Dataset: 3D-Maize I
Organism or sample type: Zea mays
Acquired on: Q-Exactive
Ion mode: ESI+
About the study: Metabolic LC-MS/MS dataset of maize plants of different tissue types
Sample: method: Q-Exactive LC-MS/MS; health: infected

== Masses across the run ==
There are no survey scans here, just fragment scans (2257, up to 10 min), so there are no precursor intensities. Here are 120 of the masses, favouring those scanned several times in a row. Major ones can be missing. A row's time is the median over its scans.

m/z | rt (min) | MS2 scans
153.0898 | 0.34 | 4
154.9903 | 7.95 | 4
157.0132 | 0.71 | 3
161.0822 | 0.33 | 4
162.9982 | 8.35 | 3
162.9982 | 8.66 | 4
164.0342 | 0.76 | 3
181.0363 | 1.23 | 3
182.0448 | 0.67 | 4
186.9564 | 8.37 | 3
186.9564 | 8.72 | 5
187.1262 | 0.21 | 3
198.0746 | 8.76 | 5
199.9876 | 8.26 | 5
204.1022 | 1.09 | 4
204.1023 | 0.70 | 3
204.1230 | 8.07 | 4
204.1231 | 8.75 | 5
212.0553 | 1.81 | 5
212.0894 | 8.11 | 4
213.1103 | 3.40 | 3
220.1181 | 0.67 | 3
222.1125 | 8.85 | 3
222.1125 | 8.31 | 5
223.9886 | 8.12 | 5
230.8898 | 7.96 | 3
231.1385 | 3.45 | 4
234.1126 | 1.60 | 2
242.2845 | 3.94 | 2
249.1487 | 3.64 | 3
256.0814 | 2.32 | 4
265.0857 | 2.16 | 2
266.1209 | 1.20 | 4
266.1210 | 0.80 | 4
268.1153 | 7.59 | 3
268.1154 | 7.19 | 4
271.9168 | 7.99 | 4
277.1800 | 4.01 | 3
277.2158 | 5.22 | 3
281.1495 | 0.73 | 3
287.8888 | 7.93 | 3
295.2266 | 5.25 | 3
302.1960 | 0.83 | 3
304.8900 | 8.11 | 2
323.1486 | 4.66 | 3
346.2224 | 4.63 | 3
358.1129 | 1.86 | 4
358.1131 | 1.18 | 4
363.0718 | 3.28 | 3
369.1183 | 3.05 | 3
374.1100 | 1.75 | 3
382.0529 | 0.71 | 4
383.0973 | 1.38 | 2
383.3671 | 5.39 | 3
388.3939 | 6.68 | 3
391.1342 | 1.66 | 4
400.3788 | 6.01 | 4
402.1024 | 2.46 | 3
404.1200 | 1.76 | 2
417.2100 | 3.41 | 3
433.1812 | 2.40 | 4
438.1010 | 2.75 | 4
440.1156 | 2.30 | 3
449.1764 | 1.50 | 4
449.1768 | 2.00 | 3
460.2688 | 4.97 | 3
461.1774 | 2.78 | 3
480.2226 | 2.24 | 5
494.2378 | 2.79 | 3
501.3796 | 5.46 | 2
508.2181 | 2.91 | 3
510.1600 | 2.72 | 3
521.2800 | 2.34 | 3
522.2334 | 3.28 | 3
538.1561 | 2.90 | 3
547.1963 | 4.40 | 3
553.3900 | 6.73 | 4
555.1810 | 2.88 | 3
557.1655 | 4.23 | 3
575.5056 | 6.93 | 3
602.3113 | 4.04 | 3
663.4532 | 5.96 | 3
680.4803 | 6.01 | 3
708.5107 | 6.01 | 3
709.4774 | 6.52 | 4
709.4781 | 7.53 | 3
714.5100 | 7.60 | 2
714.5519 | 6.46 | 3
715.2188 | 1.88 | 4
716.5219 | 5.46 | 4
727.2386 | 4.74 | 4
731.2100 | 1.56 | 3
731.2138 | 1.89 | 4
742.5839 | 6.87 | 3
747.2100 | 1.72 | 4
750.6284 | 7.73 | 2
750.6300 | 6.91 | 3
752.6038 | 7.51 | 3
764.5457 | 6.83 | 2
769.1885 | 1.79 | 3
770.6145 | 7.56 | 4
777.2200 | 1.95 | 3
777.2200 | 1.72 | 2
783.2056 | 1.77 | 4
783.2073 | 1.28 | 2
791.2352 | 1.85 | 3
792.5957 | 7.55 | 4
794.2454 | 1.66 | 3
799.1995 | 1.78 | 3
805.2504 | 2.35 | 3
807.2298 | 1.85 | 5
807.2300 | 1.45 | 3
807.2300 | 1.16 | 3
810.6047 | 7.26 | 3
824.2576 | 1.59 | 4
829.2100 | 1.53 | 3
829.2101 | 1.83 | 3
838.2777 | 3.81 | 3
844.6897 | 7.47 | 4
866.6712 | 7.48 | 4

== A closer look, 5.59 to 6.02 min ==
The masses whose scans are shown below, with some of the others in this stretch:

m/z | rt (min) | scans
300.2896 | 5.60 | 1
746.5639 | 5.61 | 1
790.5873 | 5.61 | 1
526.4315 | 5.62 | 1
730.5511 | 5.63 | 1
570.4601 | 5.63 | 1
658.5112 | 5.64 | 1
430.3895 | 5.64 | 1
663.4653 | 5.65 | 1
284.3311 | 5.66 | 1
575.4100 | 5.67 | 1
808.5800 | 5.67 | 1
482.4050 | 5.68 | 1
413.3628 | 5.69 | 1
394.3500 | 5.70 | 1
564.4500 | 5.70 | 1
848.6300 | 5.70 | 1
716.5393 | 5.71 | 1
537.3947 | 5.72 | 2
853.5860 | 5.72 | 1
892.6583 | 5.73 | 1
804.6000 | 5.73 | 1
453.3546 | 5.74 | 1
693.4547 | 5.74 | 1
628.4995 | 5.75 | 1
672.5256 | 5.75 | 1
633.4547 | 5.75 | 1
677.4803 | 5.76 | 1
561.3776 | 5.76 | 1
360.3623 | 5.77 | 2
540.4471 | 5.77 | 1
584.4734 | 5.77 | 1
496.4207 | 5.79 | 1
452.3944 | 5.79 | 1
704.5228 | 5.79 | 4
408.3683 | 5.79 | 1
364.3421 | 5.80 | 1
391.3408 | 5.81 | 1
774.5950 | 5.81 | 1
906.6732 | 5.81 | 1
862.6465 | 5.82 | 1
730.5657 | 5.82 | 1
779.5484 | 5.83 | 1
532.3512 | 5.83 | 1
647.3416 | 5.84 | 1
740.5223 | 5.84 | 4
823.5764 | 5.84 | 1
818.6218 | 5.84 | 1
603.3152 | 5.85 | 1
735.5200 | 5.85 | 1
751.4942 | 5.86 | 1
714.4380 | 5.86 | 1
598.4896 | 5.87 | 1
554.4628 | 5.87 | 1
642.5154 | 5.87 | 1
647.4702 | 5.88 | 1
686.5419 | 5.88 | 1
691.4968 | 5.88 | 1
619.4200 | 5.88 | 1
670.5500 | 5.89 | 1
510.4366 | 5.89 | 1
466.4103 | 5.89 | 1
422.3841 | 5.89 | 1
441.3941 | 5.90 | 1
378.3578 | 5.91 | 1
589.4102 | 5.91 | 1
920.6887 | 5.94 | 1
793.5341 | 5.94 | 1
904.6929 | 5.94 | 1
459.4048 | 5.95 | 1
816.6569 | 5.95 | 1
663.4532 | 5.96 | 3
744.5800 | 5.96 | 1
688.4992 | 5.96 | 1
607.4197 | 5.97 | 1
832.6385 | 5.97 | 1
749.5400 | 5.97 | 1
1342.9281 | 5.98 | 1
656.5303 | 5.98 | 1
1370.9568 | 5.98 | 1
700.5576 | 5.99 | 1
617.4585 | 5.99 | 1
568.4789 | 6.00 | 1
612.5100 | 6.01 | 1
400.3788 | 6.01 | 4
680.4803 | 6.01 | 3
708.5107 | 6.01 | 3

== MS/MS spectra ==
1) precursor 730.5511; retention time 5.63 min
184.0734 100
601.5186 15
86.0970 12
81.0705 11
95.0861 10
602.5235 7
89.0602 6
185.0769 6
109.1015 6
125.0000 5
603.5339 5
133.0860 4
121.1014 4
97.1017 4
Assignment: By mass alone: 109.1015 C8H13+, 95.0861 C7H11+, 89.0602 C4H9O2+, 86.0970 C5H12N+, 81.0705 C6H9+.

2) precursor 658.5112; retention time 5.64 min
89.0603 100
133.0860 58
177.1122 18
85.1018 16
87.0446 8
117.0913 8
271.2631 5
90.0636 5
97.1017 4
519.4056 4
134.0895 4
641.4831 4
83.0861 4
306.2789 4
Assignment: Tentatively C13-Alcohol-10-ethoxylate, CCCCCCCCCCCCCOCCOCCOCCOCCOCCOCCOCCOCCOCCOCCO or a related isomer (C33H68O11, [M+NH4]+). Class: Organooxygen compounds.
Annotated peaks: m/z 85.1018 C6H13+; m/z 87.0446 C4H7O2+; m/z 89.0603 C4H9O2+; m/z 97.1017 C7H13+; m/z 117.0913 C6H13O2+; m/z 133.0860 C6H13O3+; m/z 177.1122 C8H17O4+; m/z 271.2631 C17H35O2+; m/z 641.4831 C33H69O11+ (loss of NH3)
Chance of each structure for C33H68O11 [M+NH4]+: C13-Alcohol-10-ethoxylate, CCCCCCCCCCCCCOCCOCCOCCOCCOCCOCCOCCOCCOCCOCCO 0.41; CC(C)CCCCCCCCCCOCCOCCOCCOCCOCCOCCOCCOCCOCCOCCO 0.05; something else 0.54

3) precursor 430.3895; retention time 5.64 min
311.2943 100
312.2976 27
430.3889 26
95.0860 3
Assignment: Tentatively bis(2-hydroxyethyl)-methyl-(2-octadecanoyloxyethyl)azanium, CCCCCCCCCCCCCCCCCC(=O)OCC[N+](C)(CCO)CCO or a related isomer (C25H52NO4, [M]+).
Annotated peaks: m/z 311.2943 C20H39O2+; m/z 430.3889 precursor

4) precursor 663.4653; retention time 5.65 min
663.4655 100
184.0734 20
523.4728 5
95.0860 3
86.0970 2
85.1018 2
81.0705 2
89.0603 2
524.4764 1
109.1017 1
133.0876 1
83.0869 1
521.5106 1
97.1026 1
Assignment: Appears at about the same time as scan 2, and the two masses fit one molecule, C33H68O11, as [M+NH4]+ there and [M+Na]+ here. From this scan alone: By mass alone: 109.1017 C8H13+, 95.0860 C7H11+, 89.0603 C4H9O2+, 86.0970 C5H12N+, 85.1018 C6H13+, 81.0705 C6H9+.

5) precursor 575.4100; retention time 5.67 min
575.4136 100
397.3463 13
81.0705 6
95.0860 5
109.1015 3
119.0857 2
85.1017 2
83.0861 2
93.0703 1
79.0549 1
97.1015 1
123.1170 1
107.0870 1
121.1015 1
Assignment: Tentative composition C29H60NaO9+. This ion alone may not settle the call.
Annotated peaks: m/z 79.0549 C6H7+; m/z 81.0705 C6H9+; m/z 83.0861 C6H11+; m/z 85.1017 C6H13+; m/z 93.0703 C7H9+; m/z 95.0860 C7H11+; m/z 97.1015 C7H13+; m/z 109.1015 C8H13+; m/z 119.0857 C9H11+; m/z 121.1015 C9H13+; m/z 123.1170 C9H15+; m/z 575.4136 precursor

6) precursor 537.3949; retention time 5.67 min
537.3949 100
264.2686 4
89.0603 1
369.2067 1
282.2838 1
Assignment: Tentative composition C35H53O4+. This scan alone may not settle the call.

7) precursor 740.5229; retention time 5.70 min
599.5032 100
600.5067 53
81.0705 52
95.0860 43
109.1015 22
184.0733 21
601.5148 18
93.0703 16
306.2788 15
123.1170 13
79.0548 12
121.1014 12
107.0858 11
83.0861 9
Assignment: The ion is C41H75NO8P+. Class: Glycerophospholipids.
Annotated peaks: m/z 79.0548 C6H7+; m/z 81.0705 C6H9+; m/z 83.0861 C6H11+; m/z 93.0703 C7H9+; m/z 95.0860 C7H11+; m/z 107.0858 C8H11+; m/z 109.1015 C8H13+; m/z 121.1014 C9H13+; m/z 123.1170 C9H15+; m/z 184.0733 C5H15NO4P+; m/z 306.2788 C20H36NO+; m/z 599.5032 C39H67O4+

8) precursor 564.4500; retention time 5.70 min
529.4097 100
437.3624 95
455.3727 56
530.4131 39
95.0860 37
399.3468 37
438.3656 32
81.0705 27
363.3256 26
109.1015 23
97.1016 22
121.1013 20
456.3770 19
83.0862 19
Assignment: Tentatively bis(2,3-dihydroxypropyl) tetracosanedioate, O=C(CCCCCCCCCCCCCCCCCCCCCCC(=O)OCC(O)CO)OCC(O)CO or a related isomer (C30H58O8, [M+NH4]+). Class: Glycerolipids.
Annotated peaks: m/z 81.0705 C6H9+; m/z 83.0862 C6H11+; m/z 95.0860 C7H11+; m/z 97.1016 C7H13+; m/z 109.1015 C8H13+; m/z 121.1013 C9H13+; m/z 399.3468 C24H47O4+; m/z 437.3624 C27H49O4+; m/z 455.3727 C27H51O5+; m/z 529.4097 C30H57O7+ (loss of H2O + NH3)
Chance of each structure for C30H58O8 [M+NH4]+: bis(2,3-dihydroxypropyl) tetracosanedioate, O=C(CCCCCCCCCCCCCCCCCCCCCCC(=O)OCC(O)CO)OCC(O)CO 0.35; O=C(CCCCCCCCCCCCCCCCCCCCCCC(=O)OC(CO)CO)OC(CO)CO (in silico) 0.03; something else 0.62

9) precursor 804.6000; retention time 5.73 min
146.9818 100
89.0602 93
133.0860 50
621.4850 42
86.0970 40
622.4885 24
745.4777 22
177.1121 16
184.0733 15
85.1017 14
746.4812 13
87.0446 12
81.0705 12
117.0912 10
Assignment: By mass alone: 133.0860 C6H13O3+, 117.0912 C6H13O2+, 89.0602 C4H9O2+, 87.0446 C4H7O2+, 86.0970 C5H12N+, 85.1017 C6H13+, 81.0705 C6H9+. Possible markers: 133.0860 (polyethylene glycol unit), 89.0602 (polyethylene glycol unit).

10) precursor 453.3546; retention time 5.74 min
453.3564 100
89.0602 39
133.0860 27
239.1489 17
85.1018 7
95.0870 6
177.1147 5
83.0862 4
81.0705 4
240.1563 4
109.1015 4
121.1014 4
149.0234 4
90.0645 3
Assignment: Tentative composition C25H50NaO5+. This ion alone may not settle the call.
Annotated peaks: m/z 81.0705 C6H9+; m/z 83.0862 C6H11+; m/z 85.1018 C6H13+; m/z 109.1015 C8H13+; m/z 121.1014 C9H13+; m/z 453.3564 precursor

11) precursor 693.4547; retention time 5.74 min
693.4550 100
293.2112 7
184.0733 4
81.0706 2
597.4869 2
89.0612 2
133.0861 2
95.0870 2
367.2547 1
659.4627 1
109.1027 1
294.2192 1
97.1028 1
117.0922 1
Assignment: By mass alone: 133.0861 C6H13O3+, 81.0706 C6H9+. Possible markers: 133.0861 (polyethylene glycol unit).

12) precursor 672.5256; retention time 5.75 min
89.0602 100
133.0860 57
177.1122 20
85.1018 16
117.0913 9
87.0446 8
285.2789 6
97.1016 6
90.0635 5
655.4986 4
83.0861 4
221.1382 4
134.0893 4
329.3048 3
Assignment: C34H74NO11+; most likely C34H70O11 as [M+NH4]+. No structure assigned. Class: Organooxygen compounds.
Annotated peaks: m/z 83.0861 C6H11+; m/z 85.1018 C6H13+; m/z 87.0446 C4H7O2+; m/z 89.0602 C4H9O2+; m/z 97.1016 C7H13+; m/z 117.0913 C6H13O2+; m/z 133.0860 C6H13O3+; m/z 177.1122 C8H17O4+; m/z 221.1382 C10H21O5+; m/z 285.2789 C18H37O2+; m/z 655.4986 C34H71O11+ (loss of NH3)
Chance of each structure for C34H70O11 [M+NH4]+: CCCCCCCCCCCCCCOCCOCCOCCOCCOCCOCCOCCOCCOCCOCCO 0.50; something else 0.50

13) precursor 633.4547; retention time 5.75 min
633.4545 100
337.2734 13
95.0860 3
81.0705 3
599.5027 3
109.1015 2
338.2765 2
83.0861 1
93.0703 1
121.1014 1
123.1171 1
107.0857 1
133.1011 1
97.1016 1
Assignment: C32H66NaO10+; most likely C32H66O10 as [M+Na]+. No structure assigned. Class: Organooxygen compounds. This ion alone may not settle the call.
Annotated peaks: m/z 81.0705 C6H9+; m/z 83.0861 C6H11+; m/z 93.0703 C7H9+; m/z 95.0860 C7H11+; m/z 97.1016 C7H13+; m/z 107.0857 C8H11+; m/z 109.1015 C8H13+; m/z 121.1014 C9H13+; m/z 123.1171 C9H15+; m/z 133.1011 C10H13+; m/z 337.2734 C21H37O3+; m/z 633.4545 precursor

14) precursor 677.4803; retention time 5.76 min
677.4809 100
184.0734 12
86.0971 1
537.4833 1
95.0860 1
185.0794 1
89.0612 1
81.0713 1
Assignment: Elutes with scan 12, and the two masses fit one molecule, C34H70O11, as [M+NH4]+ there and [M+Na]+ here. Without that clue: By mass alone: 95.0860 C7H11+, 86.0971 C5H12N+.

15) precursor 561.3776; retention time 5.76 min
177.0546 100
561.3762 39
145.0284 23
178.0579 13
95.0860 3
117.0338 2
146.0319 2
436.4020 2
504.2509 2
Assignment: [M+H]+ of C33H52O7, probably COc1cc(C=CC(=O)OCC2COC(=O)CCCCCCCCCCCCCCCCCCCO2)ccc1O.
Annotated peaks: m/z 145.0284 C9H5O2+; m/z 177.0546 C10H9O3+ feruloyl acylium; m/z 561.3762 precursor
Chance of each structure for C33H52O7 [M+H]+: COc1cc(C=CC(=O)OCC2COC(=O)CCCCCCCCCCCCCCCCCCCO2)ccc1O 0.71; something else 0.29

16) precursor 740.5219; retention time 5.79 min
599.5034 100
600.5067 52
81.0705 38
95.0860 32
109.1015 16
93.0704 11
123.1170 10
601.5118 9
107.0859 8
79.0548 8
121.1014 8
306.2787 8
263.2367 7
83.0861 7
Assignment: Fragments are those of a phosphatidylethanolamine. Mass fits PE 36:4, C41H74NO8P, as [M+H]+.
Annotated peaks: m/z 79.0548 C6H7+; m/z 81.0705 C6H9+; m/z 83.0861 C6H11+; m/z 93.0704 C7H9+; m/z 95.0860 C7H11+; m/z 107.0859 C8H11+; m/z 109.1015 C8H13+; m/z 121.1014 C9H13+; m/z 123.1170 C9H15+; m/z 263.2367 C18H31O+; m/z 306.2787 C20H36NO+; m/z 599.5034 C39H67O4+

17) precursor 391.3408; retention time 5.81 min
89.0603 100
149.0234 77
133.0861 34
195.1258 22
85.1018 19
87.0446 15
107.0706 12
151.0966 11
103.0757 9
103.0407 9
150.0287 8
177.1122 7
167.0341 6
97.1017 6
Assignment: Tentatively 2-[2-[2-(2-tetradecoxyethoxy)ethoxy]ethoxy]ethanol, CCCCCCCCCCCCCCOCCOCCOCCOCCO or a related isomer (C22H46O5, [M+H]+). Class: Organooxygen compounds.
Annotated peaks: m/z 85.1018 C6H13+; m/z 87.0446 C4H7O2+; m/z 97.1017 C7H13+; m/z 103.0757 C5H11O2+; m/z 107.0706 C4H11O3+; m/z 151.0966 C6H15O4+

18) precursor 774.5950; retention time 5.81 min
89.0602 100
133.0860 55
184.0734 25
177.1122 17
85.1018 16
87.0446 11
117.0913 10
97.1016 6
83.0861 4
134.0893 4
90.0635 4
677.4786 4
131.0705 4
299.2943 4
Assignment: C39H84NO13+; most likely C39H80O13 as [M+NH4]+. No structure assigned. Class: Organooxygen compounds.
Annotated peaks: m/z 83.0861 C6H11+; m/z 85.1018 C6H13+; m/z 87.0446 C4H7O2+; m/z 89.0602 C4H9O2+; m/z 97.1016 C7H13+; m/z 117.0913 C6H13O2+; m/z 133.0860 C6H13O3+; m/z 177.1122 C8H17O4+
Chance of each structure for C39H80O13 [M+NH4]+: CCCCCCCCCCCCCCCOCCOCCOCCOCCOCCOCCOCCOCCOCCOCCOCCOCCO 0.49; something else 0.51

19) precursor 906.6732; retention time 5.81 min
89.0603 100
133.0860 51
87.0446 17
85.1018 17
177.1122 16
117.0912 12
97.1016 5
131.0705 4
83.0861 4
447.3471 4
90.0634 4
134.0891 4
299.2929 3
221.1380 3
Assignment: C45H96NO16+; most likely C45H92O16 as [M+NH4]+. No structure assigned.
Annotated peaks: m/z 83.0861 C6H11+; m/z 85.1018 C6H13+; m/z 87.0446 C4H7O2+; m/z 89.0603 C4H9O2+; m/z 97.1016 C7H13+; m/z 117.0912 C6H13O2+; m/z 131.0705 C6H11O3+; m/z 133.0860 C6H13O3+; m/z 177.1122 C8H17O4+
Chance of each structure for C45H92O16 [M+NH4]+: CCCCCCCCCCCCCCCOCCOCCOCCOCCOCCOCCOCCOCCOCCOCCOCCOCCOCCOCCOCCO 0.22; something else 0.78

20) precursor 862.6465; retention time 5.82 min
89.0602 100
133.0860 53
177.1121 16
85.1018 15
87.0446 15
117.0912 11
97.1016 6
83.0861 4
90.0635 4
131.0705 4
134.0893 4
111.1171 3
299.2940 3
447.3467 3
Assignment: C43H92NO15+; most likely C43H88O15 as [M+NH4]+. No structure assigned. Class: Organooxygen compounds.
Annotated peaks: m/z 83.0861 C6H11+; m/z 85.1018 C6H13+; m/z 87.0446 C4H7O2+; m/z 89.0602 C4H9O2+; m/z 97.1016 C7H13+; m/z 117.0912 C6H13O2+; m/z 133.0860 C6H13O3+; m/z 177.1121 C8H17O4+

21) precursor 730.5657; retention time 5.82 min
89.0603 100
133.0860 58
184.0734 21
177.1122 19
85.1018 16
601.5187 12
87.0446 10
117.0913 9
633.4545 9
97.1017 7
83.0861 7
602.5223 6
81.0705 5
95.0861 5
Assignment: Tentatively CCCCCCCCCCCCCCCOCCOCCOCCOCCOCCOCCOCCOCCOCCOCCOCCO or a related isomer (C37H76O12, [M+NH4]+). Class: Organooxygen compounds.
Annotated peaks: m/z 81.0705 C6H9+; m/z 83.0861 C6H11+; m/z 85.1018 C6H13+; m/z 87.0446 C4H7O2+; m/z 89.0603 C4H9O2+; m/z 95.0861 C7H11+; m/z 97.1017 C7H13+; m/z 117.0913 C6H13O2+; m/z 133.0860 C6H13O3+; m/z 177.1122 C8H17O4+
Chance of each structure for C37H76O12 [M+NH4]+: CCCCCCCCCCCCCCCOCCOCCOCCOCCOCCOCCOCCOCCOCCOCCOCCO 0.41; something else 0.59

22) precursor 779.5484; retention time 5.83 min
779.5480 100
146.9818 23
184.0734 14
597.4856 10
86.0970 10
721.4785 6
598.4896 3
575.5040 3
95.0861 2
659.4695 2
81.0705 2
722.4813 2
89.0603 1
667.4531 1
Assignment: Comes out with scan 18, and together they fit one molecule, C39H80O13, as [M+NH4]+ there and [M+Na]+ here. Going by this scan only: By mass alone: 95.0861 C7H11+, 89.0603 C4H9O2+, 86.0970 C5H12N+, 81.0705 C6H9+.

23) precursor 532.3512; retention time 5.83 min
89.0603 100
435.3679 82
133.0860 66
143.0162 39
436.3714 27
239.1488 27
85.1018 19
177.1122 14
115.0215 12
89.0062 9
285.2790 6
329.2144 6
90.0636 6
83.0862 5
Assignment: Tentatively CCCCCCCCCCCCCCOCCOCCOCCOCCOCCOS(=O)(=O)O or a related isomer (C24H50O9S, [M+NH4]+). Class: Organic sulfuric acids and derivatives.
Annotated peaks: m/z 83.0862 C6H11+; m/z 85.1018 C6H13+; m/z 89.0062 C3H5OS+; m/z 89.0603 C4H9O2+; m/z 115.0215 C5H7OS+; m/z 133.0860 C6H13O3+; m/z 143.0162 C6H7O2S+; m/z 177.1122 C8H17O4+; m/z 239.1488 C10H23O6+; m/z 285.2790 C18H37O2+; m/z 435.3679 C24H51O6+ (loss of H3NO3S)

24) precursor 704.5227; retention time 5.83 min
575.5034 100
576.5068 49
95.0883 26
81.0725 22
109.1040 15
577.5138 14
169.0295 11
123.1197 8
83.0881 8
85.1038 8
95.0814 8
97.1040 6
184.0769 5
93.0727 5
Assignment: C38H75NO8P+; most likely C38H71O8P as [M+NH4]+. No structure assigned. Class: Glycerophospholipids. This scan alone may not settle the call.
Annotated peaks: m/z 184.0769 C12H10NO+; m/z 575.5034 C37H67O4+
Chance of each structure for C38H71O8P [M+NH4]+: CCCCCC=CCC=CCCCCCCCC(=O)OC(COC(=O)CCCCCCCCCCCCCCC)COP(=O)(O)OC 0.27; CCCCC=CCC=CCCCCCCCC(=O)OC(COC(=O)CCCCCCCCCCCCCCCC)COP(=O)(O)OC 0.04; something else 0.69

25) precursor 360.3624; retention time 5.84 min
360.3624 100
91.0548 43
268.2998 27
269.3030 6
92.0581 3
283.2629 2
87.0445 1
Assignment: Cetalkonium, CCCCCCCCCCCCCCCC[N+](C)(C)Cc1ccccc1 or a close isomer (C25H46N, [M]+). Class: Benzene and substituted derivatives.
Annotated peaks: m/z 91.0548 C7H7+; m/z 268.2998 C18H38N+ (loss of C7H8); m/z 360.3624 precursor

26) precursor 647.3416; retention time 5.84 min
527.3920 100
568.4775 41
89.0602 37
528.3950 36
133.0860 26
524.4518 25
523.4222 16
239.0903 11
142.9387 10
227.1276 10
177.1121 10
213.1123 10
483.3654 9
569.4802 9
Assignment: By mass alone: 133.0860 C6H13O3+, 89.0602 C4H9O2+. Possible markers: 133.0860 (polyethylene glycol unit), 89.0602 (polyethylene glycol unit).

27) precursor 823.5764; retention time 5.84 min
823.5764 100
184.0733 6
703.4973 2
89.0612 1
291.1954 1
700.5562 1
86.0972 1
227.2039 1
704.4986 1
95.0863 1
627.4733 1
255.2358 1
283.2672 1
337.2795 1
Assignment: By mass alone: 95.0863 C7H11+, 86.0972 C5H12N+.

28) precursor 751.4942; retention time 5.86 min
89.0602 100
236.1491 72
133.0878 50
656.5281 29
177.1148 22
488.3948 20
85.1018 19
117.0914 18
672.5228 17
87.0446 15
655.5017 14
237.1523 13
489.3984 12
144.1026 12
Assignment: Appears at about the same time as scan 21, and the two masses fit one molecule, C37H76O12, as [M+NH4]+ there and [M+K]+ here. From this scan alone: By mass alone: 144.1026 C7H14NO2+, 117.0914 C6H13O2+, 89.0602 C4H9O2+, 87.0446 C4H7O2+, 85.1018 C6H13+. Possible markers: 89.0602 (polyethylene glycol unit).

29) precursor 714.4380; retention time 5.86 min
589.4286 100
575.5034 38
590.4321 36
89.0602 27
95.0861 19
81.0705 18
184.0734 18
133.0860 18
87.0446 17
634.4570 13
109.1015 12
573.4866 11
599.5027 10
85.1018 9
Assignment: By mass alone: 133.0860 C6H13O3+, 109.1015 C8H13+, 95.0861 C7H11+, 89.0602 C4H9O2+, 87.0446 C4H7O2+, 85.1018 C6H13+, 81.0705 C6H9+. Possible markers: 133.0860 (polyethylene glycol unit), 89.0602 (polyethylene glycol unit).

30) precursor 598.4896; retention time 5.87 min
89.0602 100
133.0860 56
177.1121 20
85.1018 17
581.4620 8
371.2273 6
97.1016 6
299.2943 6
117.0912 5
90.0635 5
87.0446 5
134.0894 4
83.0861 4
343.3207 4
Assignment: Tentatively CCCCCCCCCCCCCCCOCCOCCOCCOCCOCCOCCOCCOCCO or a related isomer (C31H64O9, [M+NH4]+). Class: Organooxygen compounds.
Annotated peaks: m/z 85.1018 C6H13+; m/z 87.0446 C4H7O2+; m/z 97.1016 C7H13+; m/z 117.0912 C6H13O2+; m/z 299.2943 C19H39O2+; m/z 371.2273 C16H35O9+; m/z 581.4620 C31H65O9+ (loss of NH3)

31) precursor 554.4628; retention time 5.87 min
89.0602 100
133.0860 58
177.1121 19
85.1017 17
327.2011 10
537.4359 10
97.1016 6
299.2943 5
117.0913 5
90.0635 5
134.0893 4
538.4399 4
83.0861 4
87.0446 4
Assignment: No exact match. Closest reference: Polidocanol, CCCCCCCCCCCCOCCOCCOCCOCCOCCOCCOCCOCCOCCO ([M+NH4]+ 600.4681), shifted by -46.0055 (-CH2O2). So [M+NH4]+ of C29H60O8. The link is tentative.
Annotated peaks: m/z 83.0861 C6H11+; m/z 85.1017 C6H13+; m/z 87.0446 C4H7O2+; m/z 97.1016 C7H13+; m/z 117.0913 C6H13O2+; m/z 327.2011 C14H31O8+; m/z 537.4359 C29H61O8+ (loss of NH3)

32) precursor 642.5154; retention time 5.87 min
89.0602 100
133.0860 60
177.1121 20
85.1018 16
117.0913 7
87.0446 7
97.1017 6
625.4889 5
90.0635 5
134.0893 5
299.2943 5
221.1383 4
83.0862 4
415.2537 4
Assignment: Tentatively CCCCCCCCCCCCCCCOCCOCCOCCOCCOCCOCCOCCOCCOCCO or a related isomer (C33H68O10, [M+NH4]+). Class: Organooxygen compounds.
Annotated peaks: m/z 83.0862 C6H11+; m/z 85.1018 C6H13+; m/z 87.0446 C4H7O2+; m/z 89.0602 C4H9O2+; m/z 97.1017 C7H13+; m/z 117.0913 C6H13O2+; m/z 133.0860 C6H13O3+; m/z 177.1121 C8H17O4+; m/z 221.1383 C10H21O5+; m/z 299.2943 C19H39O2+; m/z 625.4889 C33H69O10+ (loss of NH3)

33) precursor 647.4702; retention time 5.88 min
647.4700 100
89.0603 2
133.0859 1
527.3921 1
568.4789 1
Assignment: Appears at about the same time as scan 32, and the two masses fit one molecule, C33H68O10, as [M+NH4]+ there and [M+Na]+ here. The ion is then C33H68NaO10+.
Annotated peaks: m/z 89.0603 C4H9O2+; m/z 133.0859 C6H13O3+; m/z 527.3921 C28H56NaO7+; m/z 647.4700 precursor

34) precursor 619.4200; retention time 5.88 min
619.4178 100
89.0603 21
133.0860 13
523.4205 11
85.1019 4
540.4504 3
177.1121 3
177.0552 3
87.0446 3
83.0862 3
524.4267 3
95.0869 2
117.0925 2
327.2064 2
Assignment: Comes out with scan 30, and the two masses fit one molecule, C31H64O9, as [M+NH4]+ there and [M+K]+ here. From this scan alone: By mass alone: 133.0860 C6H13O3+, 89.0603 C4H9O2+, 87.0446 C4H7O2+, 85.1019 C6H13+, 83.0862 C6H11+. Possible markers: 133.0860 (polyethylene glycol unit), 89.0603 (polyethylene glycol unit).

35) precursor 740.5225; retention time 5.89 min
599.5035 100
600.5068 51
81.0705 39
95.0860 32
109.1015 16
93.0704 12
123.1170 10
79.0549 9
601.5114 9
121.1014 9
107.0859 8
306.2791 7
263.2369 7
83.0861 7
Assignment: Level 3: PE 36:4 | C41H74NO8P | [M+H]+.
Annotated peaks: m/z 79.0549 C6H7+; m/z 81.0705 C6H9+; m/z 83.0861 C6H11+; m/z 93.0704 C7H9+; m/z 95.0860 C7H11+; m/z 107.0859 C8H11+; m/z 109.1015 C8H13+; m/z 121.1014 C9H13+; m/z 123.1170 C9H15+; m/z 263.2369 C18H31O+; m/z 306.2791 C20H36NO+; m/z 599.5035 C39H67O4+

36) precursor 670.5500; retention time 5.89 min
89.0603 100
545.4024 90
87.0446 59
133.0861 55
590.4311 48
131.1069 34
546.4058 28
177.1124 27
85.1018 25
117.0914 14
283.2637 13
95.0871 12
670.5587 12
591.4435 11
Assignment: Tentatively CCCCCCCCCCCCCCCCCOCCOCCOCCOCCOCCOCCOCCOCCOCCO or a related isomer (C35H72O10, [M+NH4]+). Class: Organooxygen compounds.
Annotated peaks: m/z 85.1018 C6H13+; m/z 87.0446 C4H7O2+; m/z 117.0914 C6H13O2+; m/z 131.1069 C7H15O2+; m/z 283.2637 C18H35O2+

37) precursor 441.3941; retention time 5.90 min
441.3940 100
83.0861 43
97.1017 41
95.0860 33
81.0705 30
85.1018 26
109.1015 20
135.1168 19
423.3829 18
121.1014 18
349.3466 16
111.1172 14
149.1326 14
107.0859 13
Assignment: The ion is C27H53O4+.
Annotated peaks: m/z 81.0705 C6H9+; m/z 83.0861 C6H11+; m/z 85.1018 C6H13+; m/z 95.0860 C7H11+; m/z 97.1017 C7H13+; m/z 107.0859 C8H11+; m/z 109.1015 C8H13+; m/z 111.1172 C8H15+; m/z 121.1014 C9H13+; m/z 135.1168 C10H15+; m/z 149.1326 C11H17+; m/z 349.3466 C24H45O+ (loss of C3H8O3); m/z 423.3829 C27H51O3+ (loss of H2O); m/z 441.3940 precursor

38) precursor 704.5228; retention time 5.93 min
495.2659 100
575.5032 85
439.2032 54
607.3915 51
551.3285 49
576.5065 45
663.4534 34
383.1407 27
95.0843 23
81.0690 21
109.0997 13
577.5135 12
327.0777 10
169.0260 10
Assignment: The ion is C38H75NO8P+. This scan alone may not settle the call. Some main peaks are unassigned, so the spectrum may be mixed.

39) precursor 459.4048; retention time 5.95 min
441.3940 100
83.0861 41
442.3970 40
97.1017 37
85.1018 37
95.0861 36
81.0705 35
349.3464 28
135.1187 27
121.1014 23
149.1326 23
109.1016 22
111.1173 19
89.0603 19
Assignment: Tentatively the lipid MG 24:0;O (C27H54O5, [M+H]+).
Annotated peaks: m/z 81.0705 C6H9+; m/z 83.0861 C6H11+; m/z 85.1018 C6H13+; m/z 95.0861 C7H11+; m/z 97.1017 C7H13+; m/z 109.1016 C8H13+; m/z 111.1173 C8H15+; m/z 121.1014 C9H13+; m/z 149.1326 C11H17+; m/z 349.3464 C24H45O+; m/z 441.3940 C27H53O4+ (loss of H2O)

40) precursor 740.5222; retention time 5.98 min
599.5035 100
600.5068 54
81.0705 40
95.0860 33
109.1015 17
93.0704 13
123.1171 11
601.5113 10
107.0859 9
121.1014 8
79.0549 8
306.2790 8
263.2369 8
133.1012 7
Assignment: Lipid: PE 36:4 (C41H74NO8P, [M+H]+).
Annotated peaks: m/z 79.0549 C6H7+; m/z 81.0705 C6H9+; m/z 93.0704 C7H9+; m/z 95.0860 C7H11+; m/z 107.0859 C8H11+; m/z 109.1015 C8H13+; m/z 121.1014 C9H13+; m/z 123.1171 C9H15+; m/z 133.1012 C10H13+; m/z 263.2369 C18H31O+; m/z 306.2790 C20H36NO+; m/z 599.5035 C39H67O4+

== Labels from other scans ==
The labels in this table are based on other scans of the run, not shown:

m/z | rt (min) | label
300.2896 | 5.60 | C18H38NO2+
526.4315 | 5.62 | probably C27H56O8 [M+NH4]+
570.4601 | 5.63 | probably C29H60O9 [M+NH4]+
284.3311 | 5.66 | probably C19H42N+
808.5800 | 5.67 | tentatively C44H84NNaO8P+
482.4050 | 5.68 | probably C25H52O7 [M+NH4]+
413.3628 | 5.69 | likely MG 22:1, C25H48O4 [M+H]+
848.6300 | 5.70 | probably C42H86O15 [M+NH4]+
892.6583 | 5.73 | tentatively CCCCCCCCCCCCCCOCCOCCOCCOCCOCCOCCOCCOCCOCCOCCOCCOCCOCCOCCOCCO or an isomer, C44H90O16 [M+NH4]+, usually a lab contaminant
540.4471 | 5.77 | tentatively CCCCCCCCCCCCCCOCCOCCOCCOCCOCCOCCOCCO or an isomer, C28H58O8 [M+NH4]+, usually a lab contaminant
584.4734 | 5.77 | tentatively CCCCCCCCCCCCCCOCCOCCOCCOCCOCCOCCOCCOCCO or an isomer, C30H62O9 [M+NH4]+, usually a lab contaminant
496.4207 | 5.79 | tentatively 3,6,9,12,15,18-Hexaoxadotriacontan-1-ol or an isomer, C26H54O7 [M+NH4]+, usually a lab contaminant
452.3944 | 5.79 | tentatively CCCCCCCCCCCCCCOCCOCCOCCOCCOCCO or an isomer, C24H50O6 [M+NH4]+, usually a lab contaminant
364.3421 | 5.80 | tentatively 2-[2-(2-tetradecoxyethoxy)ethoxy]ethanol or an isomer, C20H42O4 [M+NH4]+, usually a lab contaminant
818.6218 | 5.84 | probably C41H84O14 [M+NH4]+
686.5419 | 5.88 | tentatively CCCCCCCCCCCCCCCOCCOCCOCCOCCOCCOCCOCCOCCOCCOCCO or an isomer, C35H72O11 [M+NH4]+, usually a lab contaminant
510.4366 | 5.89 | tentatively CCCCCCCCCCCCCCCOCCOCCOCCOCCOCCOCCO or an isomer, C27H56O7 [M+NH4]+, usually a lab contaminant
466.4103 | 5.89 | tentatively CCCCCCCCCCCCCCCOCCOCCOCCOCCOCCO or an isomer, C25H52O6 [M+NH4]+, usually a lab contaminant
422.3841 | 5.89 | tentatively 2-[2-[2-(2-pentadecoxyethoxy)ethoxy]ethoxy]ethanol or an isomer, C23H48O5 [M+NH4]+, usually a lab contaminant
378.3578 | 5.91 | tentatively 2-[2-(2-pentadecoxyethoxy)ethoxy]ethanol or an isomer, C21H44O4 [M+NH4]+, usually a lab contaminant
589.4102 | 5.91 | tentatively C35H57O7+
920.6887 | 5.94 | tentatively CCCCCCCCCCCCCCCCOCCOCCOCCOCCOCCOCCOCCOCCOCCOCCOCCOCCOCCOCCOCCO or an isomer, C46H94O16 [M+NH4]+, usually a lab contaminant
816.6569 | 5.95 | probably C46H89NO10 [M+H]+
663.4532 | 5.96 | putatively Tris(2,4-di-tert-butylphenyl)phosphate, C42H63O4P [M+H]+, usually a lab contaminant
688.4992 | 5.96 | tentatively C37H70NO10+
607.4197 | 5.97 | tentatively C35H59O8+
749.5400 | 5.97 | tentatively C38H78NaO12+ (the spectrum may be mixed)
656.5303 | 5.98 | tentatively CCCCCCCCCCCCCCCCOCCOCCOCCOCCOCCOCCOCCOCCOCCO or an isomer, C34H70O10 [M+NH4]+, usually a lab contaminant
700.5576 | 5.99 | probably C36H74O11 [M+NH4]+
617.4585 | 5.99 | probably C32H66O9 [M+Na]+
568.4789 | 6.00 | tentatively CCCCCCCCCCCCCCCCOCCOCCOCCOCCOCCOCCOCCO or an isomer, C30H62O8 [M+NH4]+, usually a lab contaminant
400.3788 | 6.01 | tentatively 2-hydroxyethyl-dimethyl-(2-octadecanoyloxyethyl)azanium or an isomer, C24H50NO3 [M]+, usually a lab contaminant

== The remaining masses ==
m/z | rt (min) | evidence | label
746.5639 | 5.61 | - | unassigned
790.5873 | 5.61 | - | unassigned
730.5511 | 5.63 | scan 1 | unassigned
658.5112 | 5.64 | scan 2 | tentatively C13-Alcohol-10-ethoxylate or an isomer, C33H68O11 [M+NH4]+, usually a lab contaminant
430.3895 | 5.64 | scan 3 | tentatively bis(2-hydroxyethyl)-methyl-(2-octadecanoyloxyethyl)azanium or an isomer, C25H52NO4 [M]+, usually a lab contaminant
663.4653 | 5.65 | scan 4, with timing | probably [M+Na]+ of the molecule that gives 658.5112 (tentatively C13-Alcohol-10-ethoxylate or an isomer), usually a lab contaminant
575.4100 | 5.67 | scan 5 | tentatively C29H60NaO9+
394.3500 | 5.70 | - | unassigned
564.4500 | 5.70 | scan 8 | tentatively bis(2,3-dihydroxypropyl) tetracosanedioate or an isomer, C30H58O8 [M+NH4]+
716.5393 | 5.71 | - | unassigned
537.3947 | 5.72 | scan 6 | tentatively C35H53O4+
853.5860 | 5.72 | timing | probably [M+Na]+ of the molecule that gives 848.6300 (C42H86O15)
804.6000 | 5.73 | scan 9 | unassigned
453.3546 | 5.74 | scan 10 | tentatively C25H50NaO5+
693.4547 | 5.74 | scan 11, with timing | probably [M+K]+ of the molecule that gives 672.5256 (C34H70O11), in a PEG-type series, so probably a contaminant
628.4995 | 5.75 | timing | probably [M+NH4]+ of the molecule that gives 633.4547 (C32H66O10)
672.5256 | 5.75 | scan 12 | probably C34H70O11 [M+NH4]+, in a PEG-type series, so probably a contaminant
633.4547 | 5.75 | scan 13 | probably C32H66O10 [M+Na]+
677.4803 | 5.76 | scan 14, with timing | probably [M+Na]+ of the molecule that gives 672.5256 (C34H70O11), in a PEG-type series, so probably a contaminant
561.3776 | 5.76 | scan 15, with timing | likely COc1cc(C=CC(=O)OCC2COC(=O)CCCCCCCCCCCCCCCCCCCO2)ccc1O, C33H52O7 [M+H]+, though it may just be [M+K]+ of the molecule that gives 540.4471 (tentatively CCCCCCCCCCCCCCOCCOCCOCCOCCOCCOCCOCCO or an isomer), usually a lab contaminant
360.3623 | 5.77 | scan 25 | Cetalkonium or an isomer, C25H46N [M]+, usually a lab contaminant
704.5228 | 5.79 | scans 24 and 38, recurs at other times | probably C38H71O8P [M+NH4]+ (perhaps background, or a peak's tail)
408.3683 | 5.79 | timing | probably [M+NH4]+ of the molecule that gives 391.3408 (C22H46O5), usually a lab contaminant
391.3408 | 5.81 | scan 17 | tentatively 2-[2-[2-(2-tetradecoxyethoxy)ethoxy]ethoxy]ethanol or an isomer, C22H46O5 [M+H]+, usually a lab contaminant
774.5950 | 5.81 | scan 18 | probably C39H80O13 [M+NH4]+
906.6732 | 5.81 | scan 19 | probably C45H92O16 [M+NH4]+
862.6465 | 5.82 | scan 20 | probably C43H88O15 [M+NH4]+
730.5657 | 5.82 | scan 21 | tentatively CCCCCCCCCCCCCCCOCCOCCOCCOCCOCCOCCOCCOCCOCCOCCOCCO or an isomer, C37H76O12 [M+NH4]+, usually a lab contaminant
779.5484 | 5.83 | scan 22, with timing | probably [M+Na]+ of the molecule that gives 774.5950 (C39H80O13)
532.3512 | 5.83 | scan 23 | tentatively CCCCCCCCCCCCCCOCCOCCOCCOCCOCCOS(=O)(=O)O or an isomer, C24H50O9S [M+NH4]+, usually a lab contaminant
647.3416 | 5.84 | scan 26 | unassigned
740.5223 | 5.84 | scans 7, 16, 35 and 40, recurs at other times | PE 36:4, C41H74NO8P [M+H]+ (perhaps background, or a peak's tail)
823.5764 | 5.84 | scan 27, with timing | probably [M+Na]+ of the molecule that gives 818.6218 (C41H84O14)
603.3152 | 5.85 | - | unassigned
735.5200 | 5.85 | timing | probably [M+Na]+ of the molecule that gives 730.5657 (C37H76O12), usually a lab contaminant
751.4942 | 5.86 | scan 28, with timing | probably [M+K]+ of the molecule that gives 730.5657 (C37H76O12), usually a lab contaminant
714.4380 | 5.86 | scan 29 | unassigned
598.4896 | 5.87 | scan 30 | tentatively CCCCCCCCCCCCCCCOCCOCCOCCOCCOCCOCCOCCOCCO or an isomer, C31H64O9 [M+NH4]+, usually a lab contaminant
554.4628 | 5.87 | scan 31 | probably C29H60O8 [M+NH4]+, in a PEG-type series, so probably a contaminant
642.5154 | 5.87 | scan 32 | tentatively CCCCCCCCCCCCCCCOCCOCCOCCOCCOCCOCCOCCOCCOCCO or an isomer, C33H68O10 [M+NH4]+, usually a lab contaminant
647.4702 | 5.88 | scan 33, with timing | probably [M+Na]+ of the molecule that gives 642.5154 (tentatively CCCCCCCCCCCCCCCOCCOCCOCCOCCOCCOCCOCCOCCOCCO or an isomer), usually a lab contaminant
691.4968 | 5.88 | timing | probably [M+Na]+ of the molecule that gives 686.5419 (C35H72O11), usually a lab contaminant
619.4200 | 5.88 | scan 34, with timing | probably [M+K]+ of the molecule that gives 598.4896 (tentatively CCCCCCCCCCCCCCCOCCOCCOCCOCCOCCOCCOCCOCCO or an isomer), usually a lab contaminant
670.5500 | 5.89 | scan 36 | tentatively CCCCCCCCCCCCCCCCCOCCOCCOCCOCCOCCOCCOCCOCCOCCO or an isomer, C35H72O10 [M+NH4]+, usually a lab contaminant
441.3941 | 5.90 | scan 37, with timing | probably [M+H-H2O]+ of the molecule that gives 459.4048 (tentatively MG 24:0;O)
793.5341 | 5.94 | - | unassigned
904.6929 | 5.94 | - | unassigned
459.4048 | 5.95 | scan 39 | tentatively MG 24:0;O, C27H54O5 [M+H]+
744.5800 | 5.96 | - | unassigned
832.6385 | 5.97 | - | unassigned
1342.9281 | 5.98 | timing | probably [2M+NH4]+ of the molecule that gives 663.4532 (putatively Tris(2,4-di-tert-butylphenyl)phosphate), usually a lab contaminant
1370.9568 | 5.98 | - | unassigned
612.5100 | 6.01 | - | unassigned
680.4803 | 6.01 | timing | probably [M+NH4]+ of the molecule that gives 663.4532 (putatively Tris(2,4-di-tert-butylphenyl)phosphate), usually a lab contaminant
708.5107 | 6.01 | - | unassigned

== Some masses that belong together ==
- At 5.64 min, 2 masses probably come from one molecule, tentatively C13-Alcohol-10-ethoxylate or an isomer (C33H68O11), usually a lab contaminant: 658.5112 [M+NH4]+ and 663.4653 [M+Na]+.
- At 5.70 min, 2 masses probably come from one molecule, C42H86O15: 848.6300 [M+NH4]+ and 853.5860 [M+Na]+.
- At 5.75 min, 3 masses probably come from one molecule, C34H70O11, in a PEG-type series, so probably a contaminant: 672.5256 [M+NH4]+, 677.4803 [M+Na]+ and 693.4547 [M+K]+.
- At 5.75 min, 2 masses probably come from one molecule, C32H66O10: 633.4547 [M+Na]+ and 628.4995 [M+NH4]+.
- At 5.81 min, 2 masses probably come from one molecule, tentatively 2-[2-[2-(2-tetradecoxyethoxy)ethoxy]ethoxy]ethanol or an isomer (C22H46O5), usually a lab contaminant: 391.3408 [M+H]+ and 408.3683 [M+NH4]+.
- At 5.81 min, 2 masses probably come from one molecule, C39H80O13: 774.5950 [M+NH4]+ and 779.5484 [M+Na]+.
- At 5.82 min, 3 masses probably come from one molecule, tentatively CCCCCCCCCCCCCCCOCCOCCOCCOCCOCCOCCOCCOCCOCCOCCOCCO or an isomer (C37H76O12), usually a lab contaminant: 730.5657 [M+NH4]+, 735.5200 [M+Na]+ and 751.4942 [M+K]+.
- At 5.84 min, 2 masses probably come from one molecule, C41H84O14: 818.6218 [M+NH4]+ and 823.5764 [M+Na]+.
- At 5.87 min, 2 masses probably come from one molecule, tentatively CCCCCCCCCCCCCCCOCCOCCOCCOCCOCCOCCOCCOCCO or an isomer (C31H64O9), usually a lab contaminant: 598.4896 [M+NH4]+ and 619.4200 [M+K]+.
- At 5.87 min, 2 masses probably come from one molecule, tentatively CCCCCCCCCCCCCCCOCCOCCOCCOCCOCCOCCOCCOCCOCCO or an isomer (C33H68O10), usually a lab contaminant: 642.5154 [M+NH4]+ and 647.4702 [M+Na]+.
- At 5.88 min, 2 masses probably come from one molecule, tentatively CCCCCCCCCCCCCCCOCCOCCOCCOCCOCCOCCOCCOCCOCCOCCO or an isomer (C35H72O11), usually a lab contaminant: 686.5419 [M+NH4]+ and 691.4968 [M+Na]+.
- At 5.95 min, 2 masses probably come from one molecule, tentatively MG 24:0;O (C27H54O5): 459.4048 [M+H]+ and 441.3941 [M+H-H2O]+.
- At 5.96 min, 3 masses probably come from one molecule, putatively Tris(2,4-di-tert-butylphenyl)phosphate (C42H63O4P), usually a lab contaminant: 663.4532 [M+H]+, 680.4803 [M+NH4]+ and 1342.9281 [2M+NH4]+.